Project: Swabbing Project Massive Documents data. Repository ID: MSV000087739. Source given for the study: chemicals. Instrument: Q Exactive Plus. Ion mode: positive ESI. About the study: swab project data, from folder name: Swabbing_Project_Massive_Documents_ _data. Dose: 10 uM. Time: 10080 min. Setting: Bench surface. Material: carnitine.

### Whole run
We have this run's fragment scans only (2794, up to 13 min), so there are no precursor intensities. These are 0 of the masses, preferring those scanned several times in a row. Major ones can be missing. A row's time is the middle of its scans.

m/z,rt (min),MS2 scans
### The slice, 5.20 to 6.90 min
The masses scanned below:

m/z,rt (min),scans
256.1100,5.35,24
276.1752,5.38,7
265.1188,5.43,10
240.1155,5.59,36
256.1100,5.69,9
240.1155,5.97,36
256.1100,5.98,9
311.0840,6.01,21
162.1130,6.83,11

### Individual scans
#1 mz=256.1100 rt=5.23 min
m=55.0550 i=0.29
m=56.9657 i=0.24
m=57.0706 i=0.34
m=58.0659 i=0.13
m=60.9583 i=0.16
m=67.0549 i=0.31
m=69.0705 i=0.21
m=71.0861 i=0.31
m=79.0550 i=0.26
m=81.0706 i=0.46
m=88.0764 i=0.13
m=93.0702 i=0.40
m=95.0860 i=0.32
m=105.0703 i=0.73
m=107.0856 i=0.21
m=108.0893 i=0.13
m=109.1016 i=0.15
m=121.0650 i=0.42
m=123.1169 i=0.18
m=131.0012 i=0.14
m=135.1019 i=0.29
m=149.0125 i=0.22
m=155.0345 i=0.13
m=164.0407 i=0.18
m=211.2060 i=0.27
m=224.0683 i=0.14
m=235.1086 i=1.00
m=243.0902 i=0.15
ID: Tentative composition C13H19ClNO2+. A better scan would help confirm this.
Peak assignments:
- 55.0550 C4H7+
- 57.0706 C4H9+
- 58.0659 C3H8N+
- 67.0549 C5H7+
- 69.0705 C5H9+
- 71.0861 C5H11+
- 79.0550 C6H7+
- 81.0706 C6H9+
- 88.0764 C4H10NO+
- 93.0702 C7H9+
- 95.0860 C7H11+
- 105.0703 C8H9+
- 107.0856 C8H11+
- 109.1016 C8H13+
- 121.0650 C8H9O+
- 123.1169 C9H15+

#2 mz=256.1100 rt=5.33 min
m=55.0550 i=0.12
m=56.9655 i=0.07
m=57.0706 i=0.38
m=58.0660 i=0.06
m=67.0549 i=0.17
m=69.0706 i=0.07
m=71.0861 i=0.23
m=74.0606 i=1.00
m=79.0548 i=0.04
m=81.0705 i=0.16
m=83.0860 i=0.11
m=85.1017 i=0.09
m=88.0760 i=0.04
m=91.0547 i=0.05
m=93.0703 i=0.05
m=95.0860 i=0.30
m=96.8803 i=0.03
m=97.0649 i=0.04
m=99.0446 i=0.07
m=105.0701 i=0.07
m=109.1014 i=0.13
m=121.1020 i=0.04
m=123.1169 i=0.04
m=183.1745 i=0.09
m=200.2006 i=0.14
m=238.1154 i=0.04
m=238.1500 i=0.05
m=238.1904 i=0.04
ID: Tentative composition C13H19ClNO2+. The call may need more than this one scan.
Peak assignments:
- 55.0550 C4H7+
- 57.0706 C4H9+
- 58.0660 C3H8N+
- 67.0549 C5H7+
- 69.0706 C5H9+
- 71.0861 C5H11+
- 74.0606 C3H8NO+
- 79.0548 C6H7+
- 81.0705 C6H9+
- 83.0860 C6H11+
- 85.1017 C6H13+
- 88.0760 C4H10NO+
- 91.0547 C7H7+
- 93.0703 C7H9+
- 95.0860 C7H11+
- 99.0446 C5H7O2+
- 105.0701 C8H9+
- 109.1014 C8H13+
Ranked candidates for C13H18ClNO2 [M+H]+:
- Radafaxine, CC1NC(C)(C)COC1(O)c1cccc(Cl)c1: 0.39
- hydroxybupropion, CC(NC(C)(C)CO)C(=O)c1cccc(Cl)c1: 0.08
- 2-(4-chlorophenyl)-3,5,5-trimethylmorpholin-2-ol, CC1NC(C)(C)COC1(O)c1ccc(Cl)cc1: 0.05
- not listed: 0.48

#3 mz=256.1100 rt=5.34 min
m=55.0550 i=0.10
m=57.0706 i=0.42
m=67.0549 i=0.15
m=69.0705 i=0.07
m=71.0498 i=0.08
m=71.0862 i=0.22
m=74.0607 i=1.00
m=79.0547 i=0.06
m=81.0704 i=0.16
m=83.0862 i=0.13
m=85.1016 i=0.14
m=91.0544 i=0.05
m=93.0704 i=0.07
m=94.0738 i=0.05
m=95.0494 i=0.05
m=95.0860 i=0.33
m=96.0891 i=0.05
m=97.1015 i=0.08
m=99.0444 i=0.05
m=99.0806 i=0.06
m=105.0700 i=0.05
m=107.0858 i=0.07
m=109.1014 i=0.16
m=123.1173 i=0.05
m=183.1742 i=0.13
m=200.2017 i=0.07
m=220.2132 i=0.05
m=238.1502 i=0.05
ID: Tentative composition C13H19ClNO2+. The call may need more than this one scan.
Peak assignments:
- 55.0550 C4H7+
- 57.0706 C4H9+
- 67.0549 C5H7+
- 69.0705 C5H9+
- 71.0498 C4H7O+
- 71.0862 C5H11+
- 74.0607 C3H8NO+
- 79.0547 C6H7+
- 81.0704 C6H9+
- 83.0862 C6H11+
- 85.1016 C6H13+
- 91.0544 C7H7+
- 93.0704 C7H9+
- 95.0494 C6H7O+
- 95.0860 C7H11+
- 97.1015 C7H13+
- 99.0444 C5H7O2+
- 99.0806 C6H11O+
- 105.0700 C8H9+
- 107.0858 C8H11+
- 109.1014 C8H13+
- 123.1173 C9H15+
Ranked candidates for C13H18ClNO2 [M+H]+:
- Radafaxine, CC1NC(C)(C)COC1(O)c1cccc(Cl)c1: 0.20
- hydroxybupropion, CC(NC(C)(C)CO)C(=O)c1cccc(Cl)c1: 0.03
- 2-(4-chlorophenyl)-3,5,5-trimethylmorpholin-2-ol, CC1NC(C)(C)COC1(O)c1ccc(Cl)cc1: 0.03
- not listed: 0.74

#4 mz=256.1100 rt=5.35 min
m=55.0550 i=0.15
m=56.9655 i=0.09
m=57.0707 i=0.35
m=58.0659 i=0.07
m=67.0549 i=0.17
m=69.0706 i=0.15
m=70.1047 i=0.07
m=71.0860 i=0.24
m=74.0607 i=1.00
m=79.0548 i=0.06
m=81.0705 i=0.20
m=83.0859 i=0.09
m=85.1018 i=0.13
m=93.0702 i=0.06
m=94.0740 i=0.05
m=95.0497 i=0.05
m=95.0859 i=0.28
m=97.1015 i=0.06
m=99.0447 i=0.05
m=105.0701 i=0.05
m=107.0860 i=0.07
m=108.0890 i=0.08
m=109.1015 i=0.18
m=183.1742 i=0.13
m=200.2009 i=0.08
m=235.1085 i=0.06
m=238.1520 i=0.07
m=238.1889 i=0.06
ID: Tentative composition C13H19ClNO2+. The call may need more than this one scan.
Peak assignments:
- 55.0550 C4H7+
- 57.0707 C4H9+
- 58.0659 C3H8N+
- 67.0549 C5H7+
- 69.0706 C5H9+
- 71.0860 C5H11+
- 74.0607 C3H8NO+
- 79.0548 C6H7+
- 81.0705 C6H9+
- 83.0859 C6H11+
- 85.1018 C6H13+
- 93.0702 C7H9+
- 95.0497 C6H7O+
- 95.0859 C7H11+
- 97.1015 C7H13+
- 99.0447 C5H7O2+
- 105.0701 C8H9+
- 107.0860 C8H11+
- 109.1015 C8H13+
Ranked candidates for C13H18ClNO2 [M+H]+:
- Radafaxine, CC1NC(C)(C)COC1(O)c1cccc(Cl)c1: 0.20
- hydroxybupropion, CC(NC(C)(C)CO)C(=O)c1cccc(Cl)c1: 0.03
- 2-(4-chlorophenyl)-3,5,5-trimethylmorpholin-2-ol, CC1NC(C)(C)COC1(O)c1ccc(Cl)cc1: 0.03
- not listed: 0.74

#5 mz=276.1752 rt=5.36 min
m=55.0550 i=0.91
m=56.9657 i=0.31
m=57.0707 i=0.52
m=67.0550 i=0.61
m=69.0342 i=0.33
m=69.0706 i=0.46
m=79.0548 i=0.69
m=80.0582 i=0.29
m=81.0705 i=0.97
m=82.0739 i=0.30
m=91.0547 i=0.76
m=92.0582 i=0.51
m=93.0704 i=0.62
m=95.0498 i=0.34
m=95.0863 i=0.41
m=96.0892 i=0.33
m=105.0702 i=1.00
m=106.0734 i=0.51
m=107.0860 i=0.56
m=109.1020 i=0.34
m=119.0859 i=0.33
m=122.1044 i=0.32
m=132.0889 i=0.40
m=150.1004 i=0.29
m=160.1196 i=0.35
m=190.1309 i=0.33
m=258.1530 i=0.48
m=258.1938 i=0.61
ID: Tentative composition C20H22N+. A better scan would help confirm this.
Peak assignments:
- 55.0550 C4H7+
- 57.0707 C4H9+
- 67.0550 C5H7+
- 69.0706 C5H9+
- 79.0548 C6H7+
- 81.0705 C6H9+
- 91.0547 C7H7+
- 93.0704 C7H9+
- 95.0863 C7H11+
- 105.0702 C8H9+
- 107.0860 C8H11+
- 109.1020 C8H13+
- 119.0859 C9H11+

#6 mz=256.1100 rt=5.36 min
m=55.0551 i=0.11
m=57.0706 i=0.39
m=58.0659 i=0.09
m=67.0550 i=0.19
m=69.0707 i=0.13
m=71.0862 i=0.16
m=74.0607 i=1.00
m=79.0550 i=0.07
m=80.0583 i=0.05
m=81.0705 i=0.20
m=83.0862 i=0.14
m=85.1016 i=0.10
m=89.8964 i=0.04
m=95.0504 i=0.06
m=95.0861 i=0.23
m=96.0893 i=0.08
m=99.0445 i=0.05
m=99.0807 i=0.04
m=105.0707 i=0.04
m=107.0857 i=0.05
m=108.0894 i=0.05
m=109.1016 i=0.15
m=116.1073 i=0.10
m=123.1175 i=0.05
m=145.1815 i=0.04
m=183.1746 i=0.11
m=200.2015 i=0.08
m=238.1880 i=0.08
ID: Tentative composition C13H19ClNO2+. The call may need more than this one scan.
Peak assignments:
- 55.0551 C4H7+
- 57.0706 C4H9+
- 58.0659 C3H8N+
- 67.0550 C5H7+
- 69.0707 C5H9+
- 71.0862 C5H11+
- 74.0607 C3H8NO+
- 79.0550 C6H7+
- 81.0705 C6H9+
- 83.0862 C6H11+
- 85.1016 C6H13+
- 95.0504 C6H7O+
- 95.0861 C7H11+
- 99.0445 C5H7O2+
- 99.0807 C6H11O+
- 105.0707 C8H9+
- 107.0857 C8H11+
- 109.1016 C8H13+
- 116.1073 C6H14NO+
- 123.1175 C9H15+
Ranked candidates for C13H18ClNO2 [M+H]+:
- Radafaxine, CC1NC(C)(C)COC1(O)c1cccc(Cl)c1: 0.23
- hydroxybupropion, CC(NC(C)(C)CO)C(=O)c1cccc(Cl)c1: 0.04
- 2-(4-chlorophenyl)-3,5,5-trimethylmorpholin-2-ol, CC1NC(C)(C)COC1(O)c1ccc(Cl)cc1: 0.04
- not listed: 0.69

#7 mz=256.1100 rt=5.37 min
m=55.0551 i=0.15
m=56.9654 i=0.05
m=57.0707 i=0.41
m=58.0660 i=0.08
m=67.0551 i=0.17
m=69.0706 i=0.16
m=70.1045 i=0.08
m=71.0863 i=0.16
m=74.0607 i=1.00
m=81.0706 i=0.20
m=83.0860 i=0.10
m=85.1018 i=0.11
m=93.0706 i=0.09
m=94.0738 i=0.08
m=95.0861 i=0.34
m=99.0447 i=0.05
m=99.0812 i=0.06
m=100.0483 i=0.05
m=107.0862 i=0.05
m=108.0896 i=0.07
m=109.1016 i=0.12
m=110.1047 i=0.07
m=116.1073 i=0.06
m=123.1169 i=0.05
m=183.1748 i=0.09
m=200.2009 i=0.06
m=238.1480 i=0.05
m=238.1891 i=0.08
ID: Tentative composition C13H19ClNO2+. The call may need more than this one scan.
Peak assignments:
- 55.0551 C4H7+
- 57.0707 C4H9+
- 58.0660 C3H8N+
- 67.0551 C5H7+
- 69.0706 C5H9+
- 71.0863 C5H11+
- 74.0607 C3H8NO+
- 81.0706 C6H9+
- 83.0860 C6H11+
- 85.1018 C6H13+
- 93.0706 C7H9+
- 95.0861 C7H11+
- 99.0447 C5H7O2+
- 99.0812 C6H11O+
- 107.0862 C8H11+
- 109.1016 C8H13+
- 116.1073 C6H14NO+
- 123.1169 C9H15+
Ranked candidates for C13H18ClNO2 [M+H]+:
- Radafaxine, CC1NC(C)(C)COC1(O)c1cccc(Cl)c1: 0.14
- hydroxybupropion, CC(NC(C)(C)CO)C(=O)c1cccc(Cl)c1: 0.03
- not listed: 0.83

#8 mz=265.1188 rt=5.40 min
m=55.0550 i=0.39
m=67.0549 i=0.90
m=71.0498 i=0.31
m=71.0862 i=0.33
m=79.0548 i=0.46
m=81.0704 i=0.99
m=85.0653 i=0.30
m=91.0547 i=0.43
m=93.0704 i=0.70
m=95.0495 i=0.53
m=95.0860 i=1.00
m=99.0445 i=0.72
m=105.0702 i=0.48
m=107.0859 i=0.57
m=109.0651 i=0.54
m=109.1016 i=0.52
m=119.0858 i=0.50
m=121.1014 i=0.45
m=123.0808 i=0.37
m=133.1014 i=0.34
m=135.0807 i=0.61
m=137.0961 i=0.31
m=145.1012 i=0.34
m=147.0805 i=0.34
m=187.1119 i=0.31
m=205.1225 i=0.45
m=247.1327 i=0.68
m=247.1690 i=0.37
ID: Tentative composition C13H17N2O4+. A better scan would help confirm this.
Peak assignments:
- 55.0550 C4H7+
- 67.0549 C5H7+
- 71.0498 C4H7O+
- 71.0862 C5H11+
- 79.0548 C6H7+
- 81.0704 C6H9+
- 85.0653 C5H9O+
- 91.0547 C7H7+
- 93.0704 C7H9+
- 95.0495 C6H7O+
- 95.0860 C7H11+
- 99.0445 C5H7O2+
- 105.0702 C8H9+
- 107.0859 C8H11+
- 109.0651 C7H9O+
- 109.1016 C8H13+
- 119.0858 C9H11+
- 123.0808 C8H11O+
- 133.1014 C10H13+
- 135.0807 C9H11O+
- 137.0961 C9H13O+
- 145.1012 C11H13+
- 147.0805 C10H11O+
Ranked candidates for C13H16N2O4 [M+H]+:
- Phenylacetylglutamine, NC(=O)CCC(NC(=O)Cc1ccccc1)C(=O)O: 0.17
- not listed: 0.83

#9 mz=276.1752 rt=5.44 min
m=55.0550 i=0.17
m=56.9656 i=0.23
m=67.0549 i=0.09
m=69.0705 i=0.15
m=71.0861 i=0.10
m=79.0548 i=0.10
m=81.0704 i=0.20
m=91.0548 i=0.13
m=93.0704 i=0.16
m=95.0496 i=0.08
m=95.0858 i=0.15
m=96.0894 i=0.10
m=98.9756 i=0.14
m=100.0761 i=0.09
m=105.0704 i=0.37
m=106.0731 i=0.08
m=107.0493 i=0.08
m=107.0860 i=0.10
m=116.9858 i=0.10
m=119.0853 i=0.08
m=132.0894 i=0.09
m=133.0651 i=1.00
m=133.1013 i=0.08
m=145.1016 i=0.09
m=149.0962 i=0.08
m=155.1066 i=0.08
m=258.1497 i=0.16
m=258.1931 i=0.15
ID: Tentative composition C20H22N+. A better scan would help confirm this.

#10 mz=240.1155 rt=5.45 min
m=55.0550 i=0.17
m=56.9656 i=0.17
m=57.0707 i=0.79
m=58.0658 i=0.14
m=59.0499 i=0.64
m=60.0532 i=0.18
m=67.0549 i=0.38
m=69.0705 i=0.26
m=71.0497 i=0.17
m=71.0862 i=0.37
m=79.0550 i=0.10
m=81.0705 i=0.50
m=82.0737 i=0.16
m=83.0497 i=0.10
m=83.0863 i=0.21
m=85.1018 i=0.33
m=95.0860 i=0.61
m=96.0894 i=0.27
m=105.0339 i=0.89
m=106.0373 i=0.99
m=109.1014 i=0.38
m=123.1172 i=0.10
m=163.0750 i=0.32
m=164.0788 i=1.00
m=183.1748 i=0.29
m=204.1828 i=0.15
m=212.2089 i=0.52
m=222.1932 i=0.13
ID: Tentative composition C13H19ClNO+. Likely class: Benzene and substituted derivatives. A better scan would help confirm this.
Peak assignments:
- 55.0550 C4H7+
- 57.0707 C4H9+
- 58.0658 C3H8N+
- 59.0499 C3H7O+
- 67.0549 C5H7+
- 69.0705 C5H9+
- 71.0497 C4H7O+
- 71.0862 C5H11+
- 79.0550 C6H7+
- 81.0705 C6H9+
- 83.0497 C5H7O+
- 83.0863 C6H11+
- 85.1018 C6H13+
- 95.0860 C7H11+
- 105.0339 C7H5O+
- 109.1014 C8H13+
- 123.1172 C9H15+

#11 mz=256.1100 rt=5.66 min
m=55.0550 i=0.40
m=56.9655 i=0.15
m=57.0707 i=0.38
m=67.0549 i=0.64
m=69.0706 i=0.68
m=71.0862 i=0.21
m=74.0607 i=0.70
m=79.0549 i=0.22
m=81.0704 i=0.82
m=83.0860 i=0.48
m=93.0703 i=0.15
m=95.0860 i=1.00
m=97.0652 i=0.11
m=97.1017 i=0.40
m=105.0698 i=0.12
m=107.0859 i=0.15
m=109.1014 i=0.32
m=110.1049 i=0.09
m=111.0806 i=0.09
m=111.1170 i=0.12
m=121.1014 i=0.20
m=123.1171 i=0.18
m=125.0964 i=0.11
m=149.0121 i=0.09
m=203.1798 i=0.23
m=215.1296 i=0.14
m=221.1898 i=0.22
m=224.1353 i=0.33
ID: Tentative composition C13H19ClNO2+. The call may need more than this one scan.
Peak assignments:
- 55.0550 C4H7+
- 57.0707 C4H9+
- 67.0549 C5H7+
- 69.0706 C5H9+
- 71.0862 C5H11+
- 74.0607 C3H8NO+
- 79.0549 C6H7+
- 81.0704 C6H9+
- 83.0860 C6H11+
- 93.0703 C7H9+
- 95.0860 C7H11+
- 97.0652 C6H9O+
- 97.1017 C7H13+
- 105.0698 C8H9+
- 107.0859 C8H11+
- 109.1014 C8H13+
- 111.0806 C7H11O+
- 111.1170 C8H15+
- 123.1171 C9H15+
- 125.0964 C8H13O+
Ranked candidates for C13H18ClNO2 [M+H]+:
- Radafaxine, CC1NC(C)(C)COC1(O)c1cccc(Cl)c1: 0.20
- hydroxybupropion, CC(NC(C)(C)CO)C(=O)c1cccc(Cl)c1: 0.03
- 2-(4-chlorophenyl)-3,5,5-trimethylmorpholin-2-ol, CC1NC(C)(C)COC1(O)c1ccc(Cl)cc1: 0.03
- not listed: 0.74

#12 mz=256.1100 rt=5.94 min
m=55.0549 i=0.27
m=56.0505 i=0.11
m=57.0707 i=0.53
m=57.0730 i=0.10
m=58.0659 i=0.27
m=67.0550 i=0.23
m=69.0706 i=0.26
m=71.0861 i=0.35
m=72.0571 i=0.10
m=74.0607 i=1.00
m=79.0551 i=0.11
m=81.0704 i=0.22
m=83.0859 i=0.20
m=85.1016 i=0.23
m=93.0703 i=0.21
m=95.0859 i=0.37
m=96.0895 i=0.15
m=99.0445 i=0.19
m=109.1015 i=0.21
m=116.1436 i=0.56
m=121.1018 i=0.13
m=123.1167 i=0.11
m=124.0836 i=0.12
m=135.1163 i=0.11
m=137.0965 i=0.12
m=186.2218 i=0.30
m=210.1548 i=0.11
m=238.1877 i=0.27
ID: Tentative composition C13H19ClNO2+. A better scan would help confirm this.
Peak assignments:
- 55.0549 C4H7+
- 56.0505 C3H6N+
- 57.0707 C4H9+
- 58.0659 C3H8N+
- 67.0550 C5H7+
- 69.0706 C5H9+
- 71.0861 C5H11+
- 74.0607 C3H8NO+
- 79.0551 C6H7+
- 81.0704 C6H9+
- 83.0859 C6H11+
- 85.1016 C6H13+
- 93.0703 C7H9+
- 95.0859 C7H11+
- 99.0445 C5H7O2+
- 109.1015 C8H13+
- 123.1167 C9H15+
- 135.1163 C10H15+
- 137.0965 C9H13O+

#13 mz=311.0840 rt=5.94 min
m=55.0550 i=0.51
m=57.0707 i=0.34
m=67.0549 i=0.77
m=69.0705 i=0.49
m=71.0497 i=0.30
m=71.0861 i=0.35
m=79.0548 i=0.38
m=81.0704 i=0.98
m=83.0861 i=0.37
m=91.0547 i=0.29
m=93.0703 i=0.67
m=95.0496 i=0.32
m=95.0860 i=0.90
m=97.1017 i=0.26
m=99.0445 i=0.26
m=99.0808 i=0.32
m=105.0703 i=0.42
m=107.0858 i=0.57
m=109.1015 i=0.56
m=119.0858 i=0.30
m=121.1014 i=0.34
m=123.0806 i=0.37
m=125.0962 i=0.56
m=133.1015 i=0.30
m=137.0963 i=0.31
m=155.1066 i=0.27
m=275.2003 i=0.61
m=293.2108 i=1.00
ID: Fragments with one fitting formula: 119.0858 C9H11+, 109.1015 C8H13+, 107.0858 C8H11+, 105.0703 C8H9+, 97.1017 C7H13+, 95.0860 C7H11+, 93.0703 C7H9+, 91.0547 C7H7+, 83.0861 C6H11+, 81.0704 C6H9+, 79.0548 C6H7+, 71.0861 C5H11+, 71.0497 C4H7O+, 69.0705 C5H9+, 67.0549 C5H7+, 57.0707 C4H9+, 55.0550 C4H7+. Possible markers: 91.0547 (benzyl or tropylium).

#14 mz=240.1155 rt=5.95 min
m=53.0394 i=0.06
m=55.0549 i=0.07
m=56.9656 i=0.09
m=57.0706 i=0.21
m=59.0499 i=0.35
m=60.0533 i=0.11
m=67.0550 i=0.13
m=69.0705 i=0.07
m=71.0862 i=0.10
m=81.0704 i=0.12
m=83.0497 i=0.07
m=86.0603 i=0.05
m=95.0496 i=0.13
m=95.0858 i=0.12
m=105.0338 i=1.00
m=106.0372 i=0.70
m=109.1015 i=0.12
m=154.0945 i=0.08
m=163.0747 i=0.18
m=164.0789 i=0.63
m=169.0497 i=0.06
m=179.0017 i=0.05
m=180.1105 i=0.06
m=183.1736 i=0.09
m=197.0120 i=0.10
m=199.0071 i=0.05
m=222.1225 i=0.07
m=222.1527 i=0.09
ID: Tentative composition C13H19ClNO+. The call may need more than this one scan.
Peak assignments:
- 53.0394 C4H5+
- 55.0549 C4H7+
- 57.0706 C4H9+
- 59.0499 C3H7O+
- 67.0550 C5H7+
- 69.0705 C5H9+
- 71.0862 C5H11+
- 81.0704 C6H9+
- 83.0497 C5H7O+
- 86.0603 C4H8NO+
- 95.0496 C6H7O+
- 95.0858 C7H11+
- 105.0338 C7H5O+
- 109.1015 C8H13+

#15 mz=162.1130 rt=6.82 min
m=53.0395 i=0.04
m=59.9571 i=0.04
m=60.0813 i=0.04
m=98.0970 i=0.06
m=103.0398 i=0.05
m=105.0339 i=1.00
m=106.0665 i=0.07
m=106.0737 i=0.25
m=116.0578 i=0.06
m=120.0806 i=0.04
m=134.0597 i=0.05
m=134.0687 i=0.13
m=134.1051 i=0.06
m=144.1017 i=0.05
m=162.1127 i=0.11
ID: Tentative composition C7H16NO3+. Much of the strong signal is not assigned to this ion.

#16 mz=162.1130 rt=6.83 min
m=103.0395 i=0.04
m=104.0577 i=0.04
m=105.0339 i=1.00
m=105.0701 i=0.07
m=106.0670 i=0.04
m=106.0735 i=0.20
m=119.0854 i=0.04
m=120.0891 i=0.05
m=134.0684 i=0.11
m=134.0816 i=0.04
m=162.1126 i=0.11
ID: Tentative composition C7H16NO3+. Much of the strong signal is not assigned to this ion.

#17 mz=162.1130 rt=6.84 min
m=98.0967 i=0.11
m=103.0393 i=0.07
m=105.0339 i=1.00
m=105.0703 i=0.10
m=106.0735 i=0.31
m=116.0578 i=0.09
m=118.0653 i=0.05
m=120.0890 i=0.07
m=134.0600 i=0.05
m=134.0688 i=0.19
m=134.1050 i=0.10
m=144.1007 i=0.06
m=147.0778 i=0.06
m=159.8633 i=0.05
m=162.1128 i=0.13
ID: Tentative composition C7H16NO3+. A better scan would help confirm this. Much of the strong signal is not assigned to this ion.

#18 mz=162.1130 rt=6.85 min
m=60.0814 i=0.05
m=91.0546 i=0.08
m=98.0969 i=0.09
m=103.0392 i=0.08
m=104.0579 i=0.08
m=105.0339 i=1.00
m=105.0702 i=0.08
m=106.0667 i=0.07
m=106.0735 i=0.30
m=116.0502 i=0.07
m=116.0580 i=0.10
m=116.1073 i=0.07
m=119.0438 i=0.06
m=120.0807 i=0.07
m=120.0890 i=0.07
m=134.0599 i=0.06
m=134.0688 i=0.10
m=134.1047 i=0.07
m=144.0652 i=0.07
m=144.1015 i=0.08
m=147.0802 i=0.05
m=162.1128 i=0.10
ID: Tentative composition C7H16NO3+. Much of the strong signal is not assigned to this ion.

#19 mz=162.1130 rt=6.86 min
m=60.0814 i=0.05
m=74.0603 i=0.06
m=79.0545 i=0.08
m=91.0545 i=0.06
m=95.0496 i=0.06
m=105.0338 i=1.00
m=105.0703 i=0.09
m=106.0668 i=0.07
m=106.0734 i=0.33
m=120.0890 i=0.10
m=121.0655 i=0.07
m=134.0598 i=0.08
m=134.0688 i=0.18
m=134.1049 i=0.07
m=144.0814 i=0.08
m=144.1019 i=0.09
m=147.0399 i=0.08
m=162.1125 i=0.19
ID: Composition C7H16NO3+; not identified further. A better scan would help confirm this. Much of the strong signal is not assigned to this ion.

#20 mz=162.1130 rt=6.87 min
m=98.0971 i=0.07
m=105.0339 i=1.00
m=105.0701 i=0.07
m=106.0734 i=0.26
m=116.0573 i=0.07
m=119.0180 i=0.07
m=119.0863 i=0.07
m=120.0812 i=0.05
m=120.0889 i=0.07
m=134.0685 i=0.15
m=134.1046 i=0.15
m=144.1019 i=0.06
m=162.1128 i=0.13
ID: Tentative composition C7H16NO3+. Much of the strong signal is not assigned to this ion.

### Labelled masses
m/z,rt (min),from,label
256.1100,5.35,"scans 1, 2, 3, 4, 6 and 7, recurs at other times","tentatively C13H19ClNO2+ (perhaps background, or a peak's tail)"
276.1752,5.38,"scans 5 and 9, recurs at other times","tentatively C20H22N+ (perhaps background, or a peak's tail)"
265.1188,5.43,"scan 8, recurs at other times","tentatively C13H17N2O4+ (perhaps background, or a peak's tail)"
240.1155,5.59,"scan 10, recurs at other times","tentatively C13H19ClNO+ (perhaps background, or a peak's tail)"
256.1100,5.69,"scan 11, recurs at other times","tentatively C13H19ClNO2+ (perhaps background, or a peak's tail)"
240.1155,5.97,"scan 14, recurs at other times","tentatively C13H19ClNO+ (perhaps background, or a peak's tail)"
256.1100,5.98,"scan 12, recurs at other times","tentatively C13H19ClNO2+ (perhaps background, or a peak's tail)"
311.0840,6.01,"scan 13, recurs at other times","unknown (perhaps background, or a peak's tail)"
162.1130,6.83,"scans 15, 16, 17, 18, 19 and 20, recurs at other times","tentatively C7H16NO3+ (the spectrum may be mixed) (perhaps background, or a peak's tail)"